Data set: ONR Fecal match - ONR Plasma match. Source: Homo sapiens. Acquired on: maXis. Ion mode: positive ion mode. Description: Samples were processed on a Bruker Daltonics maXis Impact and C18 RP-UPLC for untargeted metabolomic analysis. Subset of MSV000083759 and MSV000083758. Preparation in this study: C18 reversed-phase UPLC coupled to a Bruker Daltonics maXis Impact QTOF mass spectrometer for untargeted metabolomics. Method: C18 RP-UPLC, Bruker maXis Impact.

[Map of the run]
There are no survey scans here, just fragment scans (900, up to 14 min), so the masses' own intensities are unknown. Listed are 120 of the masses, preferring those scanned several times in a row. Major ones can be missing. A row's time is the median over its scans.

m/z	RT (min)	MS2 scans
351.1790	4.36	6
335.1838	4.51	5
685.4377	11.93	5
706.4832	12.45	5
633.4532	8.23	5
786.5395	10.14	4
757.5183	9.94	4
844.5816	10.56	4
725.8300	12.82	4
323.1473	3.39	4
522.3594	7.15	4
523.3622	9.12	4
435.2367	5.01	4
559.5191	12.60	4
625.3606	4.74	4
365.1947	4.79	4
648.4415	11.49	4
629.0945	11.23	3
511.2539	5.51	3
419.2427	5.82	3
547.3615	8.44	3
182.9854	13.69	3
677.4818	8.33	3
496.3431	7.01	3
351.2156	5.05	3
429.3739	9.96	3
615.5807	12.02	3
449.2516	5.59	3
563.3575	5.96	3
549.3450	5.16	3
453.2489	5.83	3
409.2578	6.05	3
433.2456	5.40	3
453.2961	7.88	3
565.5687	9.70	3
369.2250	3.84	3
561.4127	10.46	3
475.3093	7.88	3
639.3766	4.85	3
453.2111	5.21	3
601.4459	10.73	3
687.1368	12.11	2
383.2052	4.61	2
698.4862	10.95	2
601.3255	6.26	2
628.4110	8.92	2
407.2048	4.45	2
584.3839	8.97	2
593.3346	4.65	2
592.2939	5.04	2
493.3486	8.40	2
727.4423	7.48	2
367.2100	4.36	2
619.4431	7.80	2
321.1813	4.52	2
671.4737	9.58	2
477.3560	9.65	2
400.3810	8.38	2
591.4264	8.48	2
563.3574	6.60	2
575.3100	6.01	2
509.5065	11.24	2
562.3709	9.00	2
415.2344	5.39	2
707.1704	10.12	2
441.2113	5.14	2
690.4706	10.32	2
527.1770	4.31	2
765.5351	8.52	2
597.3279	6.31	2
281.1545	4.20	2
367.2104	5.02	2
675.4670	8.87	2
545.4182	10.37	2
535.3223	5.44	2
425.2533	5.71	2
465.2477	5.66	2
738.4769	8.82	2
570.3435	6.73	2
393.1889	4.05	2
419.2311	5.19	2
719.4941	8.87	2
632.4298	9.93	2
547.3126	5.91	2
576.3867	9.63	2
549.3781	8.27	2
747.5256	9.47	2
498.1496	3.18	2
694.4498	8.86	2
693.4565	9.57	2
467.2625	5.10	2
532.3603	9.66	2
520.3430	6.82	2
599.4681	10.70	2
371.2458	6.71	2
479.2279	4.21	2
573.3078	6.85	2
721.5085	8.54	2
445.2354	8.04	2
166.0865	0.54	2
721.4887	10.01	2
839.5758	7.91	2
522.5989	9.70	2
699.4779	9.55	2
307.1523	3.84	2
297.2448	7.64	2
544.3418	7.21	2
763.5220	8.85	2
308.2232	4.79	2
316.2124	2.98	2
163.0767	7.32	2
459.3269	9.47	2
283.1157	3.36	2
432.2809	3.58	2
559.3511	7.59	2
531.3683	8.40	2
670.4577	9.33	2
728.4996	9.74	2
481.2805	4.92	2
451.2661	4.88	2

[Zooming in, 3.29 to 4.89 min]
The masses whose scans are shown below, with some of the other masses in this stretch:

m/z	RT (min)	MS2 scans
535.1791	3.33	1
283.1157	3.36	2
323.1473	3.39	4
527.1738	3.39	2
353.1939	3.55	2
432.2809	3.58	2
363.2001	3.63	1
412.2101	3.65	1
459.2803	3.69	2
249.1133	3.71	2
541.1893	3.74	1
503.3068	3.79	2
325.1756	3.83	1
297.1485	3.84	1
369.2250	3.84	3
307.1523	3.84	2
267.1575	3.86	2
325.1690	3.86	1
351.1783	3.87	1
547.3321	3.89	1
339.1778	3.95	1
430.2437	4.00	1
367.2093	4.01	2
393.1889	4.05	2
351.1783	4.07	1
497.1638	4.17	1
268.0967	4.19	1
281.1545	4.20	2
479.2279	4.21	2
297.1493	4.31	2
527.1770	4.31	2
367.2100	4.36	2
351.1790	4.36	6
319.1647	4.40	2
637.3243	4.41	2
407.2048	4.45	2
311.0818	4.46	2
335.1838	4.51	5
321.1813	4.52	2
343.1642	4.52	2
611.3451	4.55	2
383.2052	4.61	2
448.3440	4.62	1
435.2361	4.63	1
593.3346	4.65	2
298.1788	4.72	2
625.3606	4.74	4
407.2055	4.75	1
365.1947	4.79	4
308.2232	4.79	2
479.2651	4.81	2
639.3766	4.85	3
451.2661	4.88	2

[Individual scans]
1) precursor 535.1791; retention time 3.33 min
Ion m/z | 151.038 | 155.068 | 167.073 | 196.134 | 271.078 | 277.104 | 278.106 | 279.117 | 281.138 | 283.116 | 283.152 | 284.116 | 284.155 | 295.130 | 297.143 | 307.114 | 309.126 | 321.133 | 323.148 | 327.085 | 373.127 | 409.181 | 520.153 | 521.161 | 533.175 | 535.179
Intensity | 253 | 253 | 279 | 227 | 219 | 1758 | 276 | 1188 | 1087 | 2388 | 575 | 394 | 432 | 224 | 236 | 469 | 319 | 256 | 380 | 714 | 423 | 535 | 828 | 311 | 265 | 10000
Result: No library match. Formula candidates: C24H32NaO12+ 0.09. Precursor loses C6H10O5 to 373.127.

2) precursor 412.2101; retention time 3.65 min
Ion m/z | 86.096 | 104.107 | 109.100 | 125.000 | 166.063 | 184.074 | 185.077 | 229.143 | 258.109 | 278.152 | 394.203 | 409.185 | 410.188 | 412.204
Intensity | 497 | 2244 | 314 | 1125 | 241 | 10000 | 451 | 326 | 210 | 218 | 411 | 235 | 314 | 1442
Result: Tentatively the lipid LPC 9:1;O (C17H34NO8P, [M+H]+).
Annotated peaks: 86.096: C5H12N+ | 104.107: C5H14NO+ | 125.000: C2H6O4P+ | 184.074: C5H15NO4P+ | 394.203: C17H33NO7P+ (H2O lost)

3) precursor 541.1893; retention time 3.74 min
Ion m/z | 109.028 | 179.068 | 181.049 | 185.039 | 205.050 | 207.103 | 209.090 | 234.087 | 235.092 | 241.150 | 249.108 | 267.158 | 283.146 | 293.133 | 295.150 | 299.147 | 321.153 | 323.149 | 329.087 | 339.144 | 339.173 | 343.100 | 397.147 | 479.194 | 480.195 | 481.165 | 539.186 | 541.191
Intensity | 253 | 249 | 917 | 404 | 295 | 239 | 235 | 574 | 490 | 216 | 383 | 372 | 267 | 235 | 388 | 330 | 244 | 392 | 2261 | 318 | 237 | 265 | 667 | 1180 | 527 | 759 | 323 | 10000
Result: Likely formula C23H34O13 ([M+Na]+, ion C23H34NaO13+). This scan alone may not settle the call.
Annotated peaks: 179.068: C8H12NaO3+ | 207.103: C12H15O3+ | 299.147: C13H24NaO6+ | 479.194: C22H32NaO10+ (CH2O3 lost) | 481.165: C21H30NaO11+ (C2H4O2 lost) | 541.191: precursor

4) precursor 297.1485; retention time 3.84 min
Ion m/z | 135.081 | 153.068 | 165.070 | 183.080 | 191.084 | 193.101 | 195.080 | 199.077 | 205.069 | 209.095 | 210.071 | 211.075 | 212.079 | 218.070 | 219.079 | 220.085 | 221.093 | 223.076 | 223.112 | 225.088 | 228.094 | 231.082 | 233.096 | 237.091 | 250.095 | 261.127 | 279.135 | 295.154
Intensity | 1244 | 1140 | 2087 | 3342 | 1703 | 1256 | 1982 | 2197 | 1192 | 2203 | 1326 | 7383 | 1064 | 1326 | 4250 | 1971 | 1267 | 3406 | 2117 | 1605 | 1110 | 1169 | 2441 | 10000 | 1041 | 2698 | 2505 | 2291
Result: Likely formula C19H20O3 ([M+H]+, ion C19H21O3+).
Annotated peaks: 135.081: C9H11O+ | 165.070: C13H9+ | 183.080: C13H11O+ | 191.084: C15H11+ | 193.101: C15H13+ | 195.080: C14H11O+ | 199.077: C13H11O2+ (C6H10O lost) | 209.095: C15H13O+ (C4H8O2 lost) | 211.075: C14H11O2+ (C5H10O lost) | 219.079: C16H11O+ | 223.076: C15H11O2+ (C4H10O lost) | 223.112: C16H15O+ (C3H6O2 lost) | 231.082: C17H11O+ | 233.096: C17H13O+ | 237.091: C16H13O2+ (C3H8O lost) | 261.127: C19H17O+ (2 H2O lost)

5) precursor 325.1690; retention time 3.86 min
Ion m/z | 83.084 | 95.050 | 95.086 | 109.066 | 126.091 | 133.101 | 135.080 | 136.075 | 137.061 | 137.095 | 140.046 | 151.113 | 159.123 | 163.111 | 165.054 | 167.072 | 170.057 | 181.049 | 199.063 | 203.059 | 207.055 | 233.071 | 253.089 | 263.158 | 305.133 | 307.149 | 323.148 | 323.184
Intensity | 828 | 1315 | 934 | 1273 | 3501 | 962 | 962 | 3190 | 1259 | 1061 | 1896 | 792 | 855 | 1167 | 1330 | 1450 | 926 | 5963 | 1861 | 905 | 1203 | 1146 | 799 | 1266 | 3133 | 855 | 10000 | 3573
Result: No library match. No confident formula. Fragments with one fitting formula: 95.086 C7H11+, 83.084 C6H11+.

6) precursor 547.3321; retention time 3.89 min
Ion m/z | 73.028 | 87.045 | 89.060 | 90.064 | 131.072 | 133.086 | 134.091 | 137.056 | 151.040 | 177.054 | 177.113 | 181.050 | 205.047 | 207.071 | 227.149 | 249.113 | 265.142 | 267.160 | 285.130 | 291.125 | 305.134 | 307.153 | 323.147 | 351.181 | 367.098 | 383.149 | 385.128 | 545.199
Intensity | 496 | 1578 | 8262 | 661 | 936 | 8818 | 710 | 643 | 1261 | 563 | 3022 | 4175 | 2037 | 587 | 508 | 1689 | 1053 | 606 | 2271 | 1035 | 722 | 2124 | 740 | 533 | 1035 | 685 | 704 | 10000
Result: Tentative composition C24H51O13+. Likely class: Organooxygen compounds.
Annotated peaks: 73.028: C3H5O2+ | 87.045: C4H7O2+ | 89.060: C4H9O2+ | 131.072: C6H11O3+ | 133.086: C6H13O3+ | 151.040: C8H7O3+ | 177.054: C10H9O3+ | 177.113: C8H17O4+ | 181.050: C9H9O4+ | 249.113: C14H17O4+ | 265.142: C15H21O4+ | 267.160: C15H23O4+ | 291.125: C16H19O5+

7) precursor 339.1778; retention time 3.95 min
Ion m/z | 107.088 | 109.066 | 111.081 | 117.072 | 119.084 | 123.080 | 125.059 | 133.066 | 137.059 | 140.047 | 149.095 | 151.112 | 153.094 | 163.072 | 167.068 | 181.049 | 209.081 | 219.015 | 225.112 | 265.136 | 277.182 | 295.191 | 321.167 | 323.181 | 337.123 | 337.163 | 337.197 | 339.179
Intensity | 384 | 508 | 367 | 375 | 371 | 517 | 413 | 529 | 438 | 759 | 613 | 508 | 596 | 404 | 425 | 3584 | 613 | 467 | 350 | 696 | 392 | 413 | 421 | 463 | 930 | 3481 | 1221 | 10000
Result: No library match. No confident formula. Precursor loses H2O to 321.167. Fragments with one fitting formula: 107.088 C8H11+.

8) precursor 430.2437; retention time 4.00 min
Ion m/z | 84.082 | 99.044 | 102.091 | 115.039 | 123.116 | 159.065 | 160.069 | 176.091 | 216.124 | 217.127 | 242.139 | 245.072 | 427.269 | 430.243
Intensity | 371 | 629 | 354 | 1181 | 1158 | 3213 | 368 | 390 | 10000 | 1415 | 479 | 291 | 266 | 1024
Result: Likely COC(=O)CCC(=O)OCCN1C(C)(C)CC(OC(=O)CCC(=O)OC)CC1(C)C (C21H35NO8, [M+H]+). Likely class: Carboxylic acids and derivatives.
Annotated peaks: 99.044: C5H7O2+ | 115.039: C5H7O3+ from *C(=O)CCC(=O)OC | 123.116: C9H15+ | 159.065: C7H11O4+ from *CCOC(=O)CCC(=O)OC | 216.124: C10H18NO4+ | 242.139: C12H20NO4+ | 430.243: precursor
Ranked candidates for C21H35NO8 [M+H]+: COC(=O)CCC(=O)OCCN1C(C)(C)CC(OC(=O)CCC(=O)OC)CC1(C)C 78% | something else 22%

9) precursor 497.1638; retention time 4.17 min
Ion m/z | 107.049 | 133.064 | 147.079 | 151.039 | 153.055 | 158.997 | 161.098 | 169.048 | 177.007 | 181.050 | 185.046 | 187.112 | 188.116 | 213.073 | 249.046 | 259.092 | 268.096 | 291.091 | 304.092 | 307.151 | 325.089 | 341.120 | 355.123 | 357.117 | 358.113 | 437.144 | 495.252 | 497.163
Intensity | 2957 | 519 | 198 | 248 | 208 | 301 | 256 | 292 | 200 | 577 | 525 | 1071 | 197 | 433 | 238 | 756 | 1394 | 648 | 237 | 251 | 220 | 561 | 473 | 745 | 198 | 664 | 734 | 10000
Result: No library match. Formula candidates: C18H29N2O14+ 0.12. Precursor loses C2H4O2 to 437.144.

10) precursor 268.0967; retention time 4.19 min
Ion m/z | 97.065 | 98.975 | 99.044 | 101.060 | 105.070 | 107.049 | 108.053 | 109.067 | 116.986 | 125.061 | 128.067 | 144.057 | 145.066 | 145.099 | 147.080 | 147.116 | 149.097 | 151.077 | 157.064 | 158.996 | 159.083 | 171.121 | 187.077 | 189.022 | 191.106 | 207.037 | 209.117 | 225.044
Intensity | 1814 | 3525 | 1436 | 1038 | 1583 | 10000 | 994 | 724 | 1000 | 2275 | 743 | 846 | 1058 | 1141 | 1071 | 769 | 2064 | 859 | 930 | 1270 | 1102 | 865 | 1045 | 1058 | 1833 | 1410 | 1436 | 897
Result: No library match. No confident formula.

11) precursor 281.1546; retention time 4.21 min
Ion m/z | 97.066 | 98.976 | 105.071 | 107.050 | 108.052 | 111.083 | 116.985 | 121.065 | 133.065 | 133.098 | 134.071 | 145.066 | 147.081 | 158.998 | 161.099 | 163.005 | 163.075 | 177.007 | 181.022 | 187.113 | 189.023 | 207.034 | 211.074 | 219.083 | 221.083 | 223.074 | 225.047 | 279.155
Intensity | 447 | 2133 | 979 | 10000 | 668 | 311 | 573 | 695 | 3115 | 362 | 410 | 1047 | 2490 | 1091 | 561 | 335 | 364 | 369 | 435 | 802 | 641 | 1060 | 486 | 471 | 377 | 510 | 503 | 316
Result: The ion is C19H21O2+.
Annotated peaks: 97.066: C6H9O+ | 105.071: C8H9+ | 107.050: C7H7O+ | 121.065: C8H9O+ | 133.065: C9H9O+ | 145.066: C10H9O+ | 147.081: C10H11O+ | 187.113: C13H15O+ (C6H6O lost) | 211.074: C14H11O2+ (C5H10 lost) | 219.083: C16H11O+ | 223.074: C15H11O2+ (C4H10 lost)
Ranked candidates: 4-[7-(4-hydroxyphenyl)hepta-1,6-dienyl]phenol, Oc1ccc(C=CCCCC=Cc2ccc(O)cc2)cc1 as [M+H]+ 7% | 1,7-bis(4-hydroxyphenyl)-(6E)-6-hepten-3-ol, Oc1ccc(C=CCCC(O)CCc2ccc(O)cc2)cc1 as [M+H-H2O]+ 5% | something else 88%

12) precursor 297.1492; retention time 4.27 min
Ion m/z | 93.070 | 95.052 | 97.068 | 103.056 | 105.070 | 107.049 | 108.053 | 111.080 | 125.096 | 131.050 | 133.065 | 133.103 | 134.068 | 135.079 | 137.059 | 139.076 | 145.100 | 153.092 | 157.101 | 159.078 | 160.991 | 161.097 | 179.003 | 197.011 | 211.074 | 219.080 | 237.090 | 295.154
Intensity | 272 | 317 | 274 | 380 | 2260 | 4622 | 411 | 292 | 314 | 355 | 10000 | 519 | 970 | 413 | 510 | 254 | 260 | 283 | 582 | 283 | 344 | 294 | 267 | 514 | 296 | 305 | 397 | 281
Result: The ion is C19H21O3+. Likely class: Diarylheptanoids.
Annotated peaks: 105.070: C8H9+ | 107.049: C7H7O+ | 133.065: C9H9O+ | 133.103: C10H13+ | 135.079: C9H11O+ | 137.059: C8H9O2+ | 157.101: C12H13+

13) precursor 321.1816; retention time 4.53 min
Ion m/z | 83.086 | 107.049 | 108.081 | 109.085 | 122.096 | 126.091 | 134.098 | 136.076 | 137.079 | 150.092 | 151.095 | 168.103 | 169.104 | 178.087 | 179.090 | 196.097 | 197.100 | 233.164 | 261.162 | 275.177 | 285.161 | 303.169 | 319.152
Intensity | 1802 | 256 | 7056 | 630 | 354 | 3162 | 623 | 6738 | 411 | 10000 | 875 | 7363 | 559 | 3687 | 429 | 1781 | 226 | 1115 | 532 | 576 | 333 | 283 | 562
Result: Likely formula C17H24N2O4 ([M+H]+, ion C17H25N2O4+).
Annotated peaks: 83.086: C6H11+ | 108.081: C7H10N+ | 126.091: C7H12NO+ | 134.098: C9H12N+ | 136.076: C8H10NO+ | 150.092: C9H12NO+ | 168.103: C9H14NO2+ | 178.087: C10H12NO2+ | 196.097: C10H14NO3+ | 233.164: C14H21N2O+ (C3H4O3 lost) | 261.162: C15H21N2O2+ (C2H4O2 lost) | 275.177: C16H23N2O2+ (CH2O2 lost)

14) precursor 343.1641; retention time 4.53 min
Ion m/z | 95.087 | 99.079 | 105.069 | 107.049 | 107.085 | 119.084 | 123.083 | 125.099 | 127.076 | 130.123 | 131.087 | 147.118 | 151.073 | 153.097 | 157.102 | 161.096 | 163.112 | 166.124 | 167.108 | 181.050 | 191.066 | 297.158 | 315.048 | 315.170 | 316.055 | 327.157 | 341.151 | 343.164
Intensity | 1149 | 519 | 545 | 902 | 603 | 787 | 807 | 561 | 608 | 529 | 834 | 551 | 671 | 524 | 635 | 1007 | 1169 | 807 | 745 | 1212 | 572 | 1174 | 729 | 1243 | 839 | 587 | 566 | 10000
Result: Appears at about the same time as scan 13, and the two masses fit one molecule, C17H24N2O4, as [M+H]+ there and [M+Na]+ here. That would make the ion C17H24N2NaO4+.
Annotated peaks: 95.087: C7H11+ | 107.049: C7H7O+ | 127.076: C7H11O2+ | 130.123: C7H16NO+ | 131.087: C10H11+ | 147.118: C11H15+ | 157.102: C12H13+ | 163.112: C11H15O+ | 166.124: C10H16NO+ | 167.108: C10H15O2+ | 297.158: C16H22N2NaO2+ (CH2O2 lost) | 315.170: C16H24N2NaO3+ (CO lost) | 343.164: precursor

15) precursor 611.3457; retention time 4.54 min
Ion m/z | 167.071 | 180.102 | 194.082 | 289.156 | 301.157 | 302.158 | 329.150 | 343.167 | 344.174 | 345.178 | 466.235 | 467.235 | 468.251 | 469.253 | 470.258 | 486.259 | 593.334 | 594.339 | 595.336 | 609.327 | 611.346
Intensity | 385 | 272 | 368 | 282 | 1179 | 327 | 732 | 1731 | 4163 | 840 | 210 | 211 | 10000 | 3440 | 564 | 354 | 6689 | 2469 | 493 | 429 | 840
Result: Likely formula C33H46N4O7 ([M+H]+, ion C33H47N4O7+). Likely class: Tetrapyrroles and derivatives.
Annotated peaks: 593.334: C33H45N4O6+ (H2O lost) | 611.346: precursor
Ranked candidates for C33H46N4O7 [M+H]+: CCC1C(C=C2NC(Cc3[nH]c(CC4NC(=O)C(C(C)O)=C4C)c(C)c3CCC(=O)O)=C(CCC(=O)O)C2C)NC(=O)C1C 6% | CC=C1C(O)NC(Cc2[nH]c(C=c3[nH]c(=C(O)C4NC(=O)C(C)C4CC)c(C)c3CCC(=O)O)c(CCC(=O)O)c2C)C1C 6% | something else 88%

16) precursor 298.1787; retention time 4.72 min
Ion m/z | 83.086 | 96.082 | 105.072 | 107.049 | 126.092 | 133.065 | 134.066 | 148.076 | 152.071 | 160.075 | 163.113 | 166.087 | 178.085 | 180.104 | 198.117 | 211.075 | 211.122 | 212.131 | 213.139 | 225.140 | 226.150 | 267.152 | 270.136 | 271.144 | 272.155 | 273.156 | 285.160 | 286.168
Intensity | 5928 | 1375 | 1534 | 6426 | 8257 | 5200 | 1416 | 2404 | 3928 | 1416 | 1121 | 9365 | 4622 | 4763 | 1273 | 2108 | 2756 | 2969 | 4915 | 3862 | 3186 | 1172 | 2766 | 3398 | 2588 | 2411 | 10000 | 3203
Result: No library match. No confident formula. Fragments with one fitting formula: 96.082 C6H10N+, 83.086 C6H11+.

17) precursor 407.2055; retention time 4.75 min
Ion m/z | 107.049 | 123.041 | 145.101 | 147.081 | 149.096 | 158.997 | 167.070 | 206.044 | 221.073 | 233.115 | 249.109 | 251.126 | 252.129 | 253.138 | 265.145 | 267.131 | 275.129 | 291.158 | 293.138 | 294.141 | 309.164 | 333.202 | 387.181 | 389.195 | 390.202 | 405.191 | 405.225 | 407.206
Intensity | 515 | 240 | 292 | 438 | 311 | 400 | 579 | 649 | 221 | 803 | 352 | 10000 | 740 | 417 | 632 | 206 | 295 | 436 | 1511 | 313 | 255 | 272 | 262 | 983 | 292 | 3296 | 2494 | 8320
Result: Tentative composition C20H32NaO7+.
Annotated peaks: 107.049: C7H7O+ | 147.081: C10H11O+ | 233.115: C12H18NaO3+ | 389.195: C20H30NaO6+ (H2O lost) | 407.206: precursor

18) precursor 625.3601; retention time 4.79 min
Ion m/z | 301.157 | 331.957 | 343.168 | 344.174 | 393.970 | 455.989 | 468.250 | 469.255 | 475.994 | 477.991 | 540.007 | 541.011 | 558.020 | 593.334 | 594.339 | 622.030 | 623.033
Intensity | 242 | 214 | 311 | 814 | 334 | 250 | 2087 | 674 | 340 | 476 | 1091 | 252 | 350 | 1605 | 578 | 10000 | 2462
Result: The ion is C34H49N4O7+. This scan alone may not settle the call. Some main peaks are unassigned, so the spectrum may be mixed.

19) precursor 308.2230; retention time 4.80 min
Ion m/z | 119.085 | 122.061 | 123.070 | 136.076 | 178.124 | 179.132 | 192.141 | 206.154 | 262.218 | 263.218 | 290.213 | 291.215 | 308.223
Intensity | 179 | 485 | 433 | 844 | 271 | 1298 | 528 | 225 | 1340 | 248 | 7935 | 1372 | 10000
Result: Likely formula C18H29NO3 ([M+H]+, ion C18H30NO3+). Likely class: Pyridines and derivatives.
Annotated peaks: 122.061: C7H8NO+ | 136.076: C8H10NO+ | 192.141: C12H18NO+ | 262.218: C17H28NO+ (CH2O2 lost) | 290.213: C18H28NO2+ (H2O lost) | 308.223: precursor

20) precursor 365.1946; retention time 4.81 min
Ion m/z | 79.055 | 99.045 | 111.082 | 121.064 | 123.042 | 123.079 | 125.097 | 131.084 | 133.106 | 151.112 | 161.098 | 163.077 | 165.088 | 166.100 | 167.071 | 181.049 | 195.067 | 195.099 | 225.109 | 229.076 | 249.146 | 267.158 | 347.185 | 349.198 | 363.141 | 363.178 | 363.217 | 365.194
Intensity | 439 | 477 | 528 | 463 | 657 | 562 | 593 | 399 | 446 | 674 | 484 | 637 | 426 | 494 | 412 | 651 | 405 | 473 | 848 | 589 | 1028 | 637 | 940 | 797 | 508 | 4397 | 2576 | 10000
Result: Tentative composition C20H29O6+. This spectrum alone may not be enough to confirm it.

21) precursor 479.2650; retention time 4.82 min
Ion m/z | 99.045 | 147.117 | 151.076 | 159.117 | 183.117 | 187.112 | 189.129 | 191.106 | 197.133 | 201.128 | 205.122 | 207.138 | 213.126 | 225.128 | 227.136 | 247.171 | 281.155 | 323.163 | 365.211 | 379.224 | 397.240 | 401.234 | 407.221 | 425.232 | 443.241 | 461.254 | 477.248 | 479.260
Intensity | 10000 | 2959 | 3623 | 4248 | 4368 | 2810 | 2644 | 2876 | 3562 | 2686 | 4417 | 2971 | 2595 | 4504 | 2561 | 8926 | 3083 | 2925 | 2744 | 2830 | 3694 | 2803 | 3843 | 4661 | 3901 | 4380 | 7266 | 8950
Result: Likely formula C26H38O8 ([M+H]+, ion C26H39O8+).
Annotated peaks: 99.045: C5H7O2+ | 147.117: C11H15+ | 151.076: C9H11O2+ | 159.117: C12H15+ | 183.117: C14H15+ | 187.112: C13H15O+ | 189.129: C13H17O+ | 191.106: C12H15O2+ | 197.133: C15H17+ | 201.128: C14H17O+ | 205.122: C13H17O2+ | 207.138: C13H19O2+ | 213.126: C15H17O+ | 225.128: C16H17O+ | 247.171: C16H23O2+ | 365.211: C24H29O3+ | 397.240: C25H33O4+ | 401.234: C24H33O5+ (C2H6O3 lost) | 407.221: C26H31O4+ | 425.232: C26H33O5+ (3 H2O lost) | 443.241: C26H35O6+ (2 H2O lost) | 461.254: C26H37O7+ (H2O lost)

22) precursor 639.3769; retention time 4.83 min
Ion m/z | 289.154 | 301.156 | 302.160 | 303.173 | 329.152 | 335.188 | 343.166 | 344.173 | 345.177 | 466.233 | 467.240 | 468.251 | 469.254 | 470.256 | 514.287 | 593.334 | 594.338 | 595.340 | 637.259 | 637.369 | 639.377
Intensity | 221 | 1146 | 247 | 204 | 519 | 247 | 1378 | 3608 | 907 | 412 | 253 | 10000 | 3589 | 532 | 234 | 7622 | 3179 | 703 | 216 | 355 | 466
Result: Likely formula C35H50N4O7 ([M+H]+, ion C35H51N4O7+). Likely class: Tetrapyrroles and derivatives.
Annotated peaks: 301.156: C17H21N2O3+ | 344.173: C16H26NO7+ | 466.233: C26H32N3O5+ | 468.251: C26H34N3O5+ | 593.334: C33H45N4O6+ (C2H6O lost) | 639.377: precursor

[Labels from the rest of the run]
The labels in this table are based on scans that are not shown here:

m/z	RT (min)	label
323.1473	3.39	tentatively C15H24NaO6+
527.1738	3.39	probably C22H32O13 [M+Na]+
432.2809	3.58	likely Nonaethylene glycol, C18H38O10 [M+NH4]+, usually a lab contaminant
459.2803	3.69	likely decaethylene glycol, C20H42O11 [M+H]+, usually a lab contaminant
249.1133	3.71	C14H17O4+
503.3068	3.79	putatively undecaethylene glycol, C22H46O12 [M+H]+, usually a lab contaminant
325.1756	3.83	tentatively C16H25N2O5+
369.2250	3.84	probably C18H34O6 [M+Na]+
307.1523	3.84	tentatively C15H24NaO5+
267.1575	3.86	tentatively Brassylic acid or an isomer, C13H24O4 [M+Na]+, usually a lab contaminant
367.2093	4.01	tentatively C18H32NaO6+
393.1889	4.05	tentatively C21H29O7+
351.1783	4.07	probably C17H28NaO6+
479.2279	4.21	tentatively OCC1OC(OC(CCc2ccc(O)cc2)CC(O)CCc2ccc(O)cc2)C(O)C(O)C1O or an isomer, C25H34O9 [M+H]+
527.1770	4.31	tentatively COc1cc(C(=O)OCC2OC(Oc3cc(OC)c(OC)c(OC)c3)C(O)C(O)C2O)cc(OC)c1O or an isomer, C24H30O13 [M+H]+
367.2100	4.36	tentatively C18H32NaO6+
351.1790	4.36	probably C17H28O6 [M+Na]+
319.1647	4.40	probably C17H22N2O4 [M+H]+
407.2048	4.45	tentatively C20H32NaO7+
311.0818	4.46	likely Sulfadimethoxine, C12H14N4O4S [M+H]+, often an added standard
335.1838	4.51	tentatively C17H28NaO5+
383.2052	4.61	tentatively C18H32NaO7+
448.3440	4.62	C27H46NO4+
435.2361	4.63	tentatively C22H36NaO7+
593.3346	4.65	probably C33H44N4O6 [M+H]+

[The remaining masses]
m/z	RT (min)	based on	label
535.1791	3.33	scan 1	unlabelled
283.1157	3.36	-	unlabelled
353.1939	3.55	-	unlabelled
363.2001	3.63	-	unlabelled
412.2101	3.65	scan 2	tentatively LPC 9:1;O, C17H34NO8P [M+H]+
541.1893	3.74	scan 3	probably C23H34O13 [M+Na]+
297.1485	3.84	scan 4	probably C19H20O3 [M+H]+
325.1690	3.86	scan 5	unlabelled
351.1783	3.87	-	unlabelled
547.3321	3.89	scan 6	tentatively C24H51O13+, in a PEG-type series, so probably a contaminant
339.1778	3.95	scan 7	unlabelled
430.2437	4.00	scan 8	likely COC(=O)CCC(=O)OCCN1C(C)(C)CC(OC(=O)CCC(=O)OC)CC1(C)C, C21H35NO8 [M+H]+, usually a lab contaminant
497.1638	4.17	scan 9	unlabelled
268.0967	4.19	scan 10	unlabelled
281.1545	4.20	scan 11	C19H21O2+
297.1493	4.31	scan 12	C19H21O3+
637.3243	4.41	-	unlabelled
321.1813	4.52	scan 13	probably C17H24N2O4 [M+H]+
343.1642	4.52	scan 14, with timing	probably [M+Na]+ of the molecule that gives 321.1813 (C17H24N2O4)
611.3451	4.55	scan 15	probably C33H46N4O7 [M+H]+
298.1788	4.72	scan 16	unlabelled
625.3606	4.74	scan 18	probably C34H49N4O7+ (the spectrum may be mixed)
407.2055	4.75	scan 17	tentatively C20H32NaO7+
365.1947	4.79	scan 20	tentatively C20H29O6+
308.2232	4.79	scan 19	probably C18H29NO3 [M+H]+
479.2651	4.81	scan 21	probably C26H38O8 [M+H]+
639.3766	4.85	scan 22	probably C35H50N4O7 [M+H]+
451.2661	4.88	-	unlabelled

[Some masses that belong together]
- At 4.52 min, 2 masses probably come from one molecule, C17H24N2O4: 321.1813 [M+H]+ and 343.1642 [M+Na]+.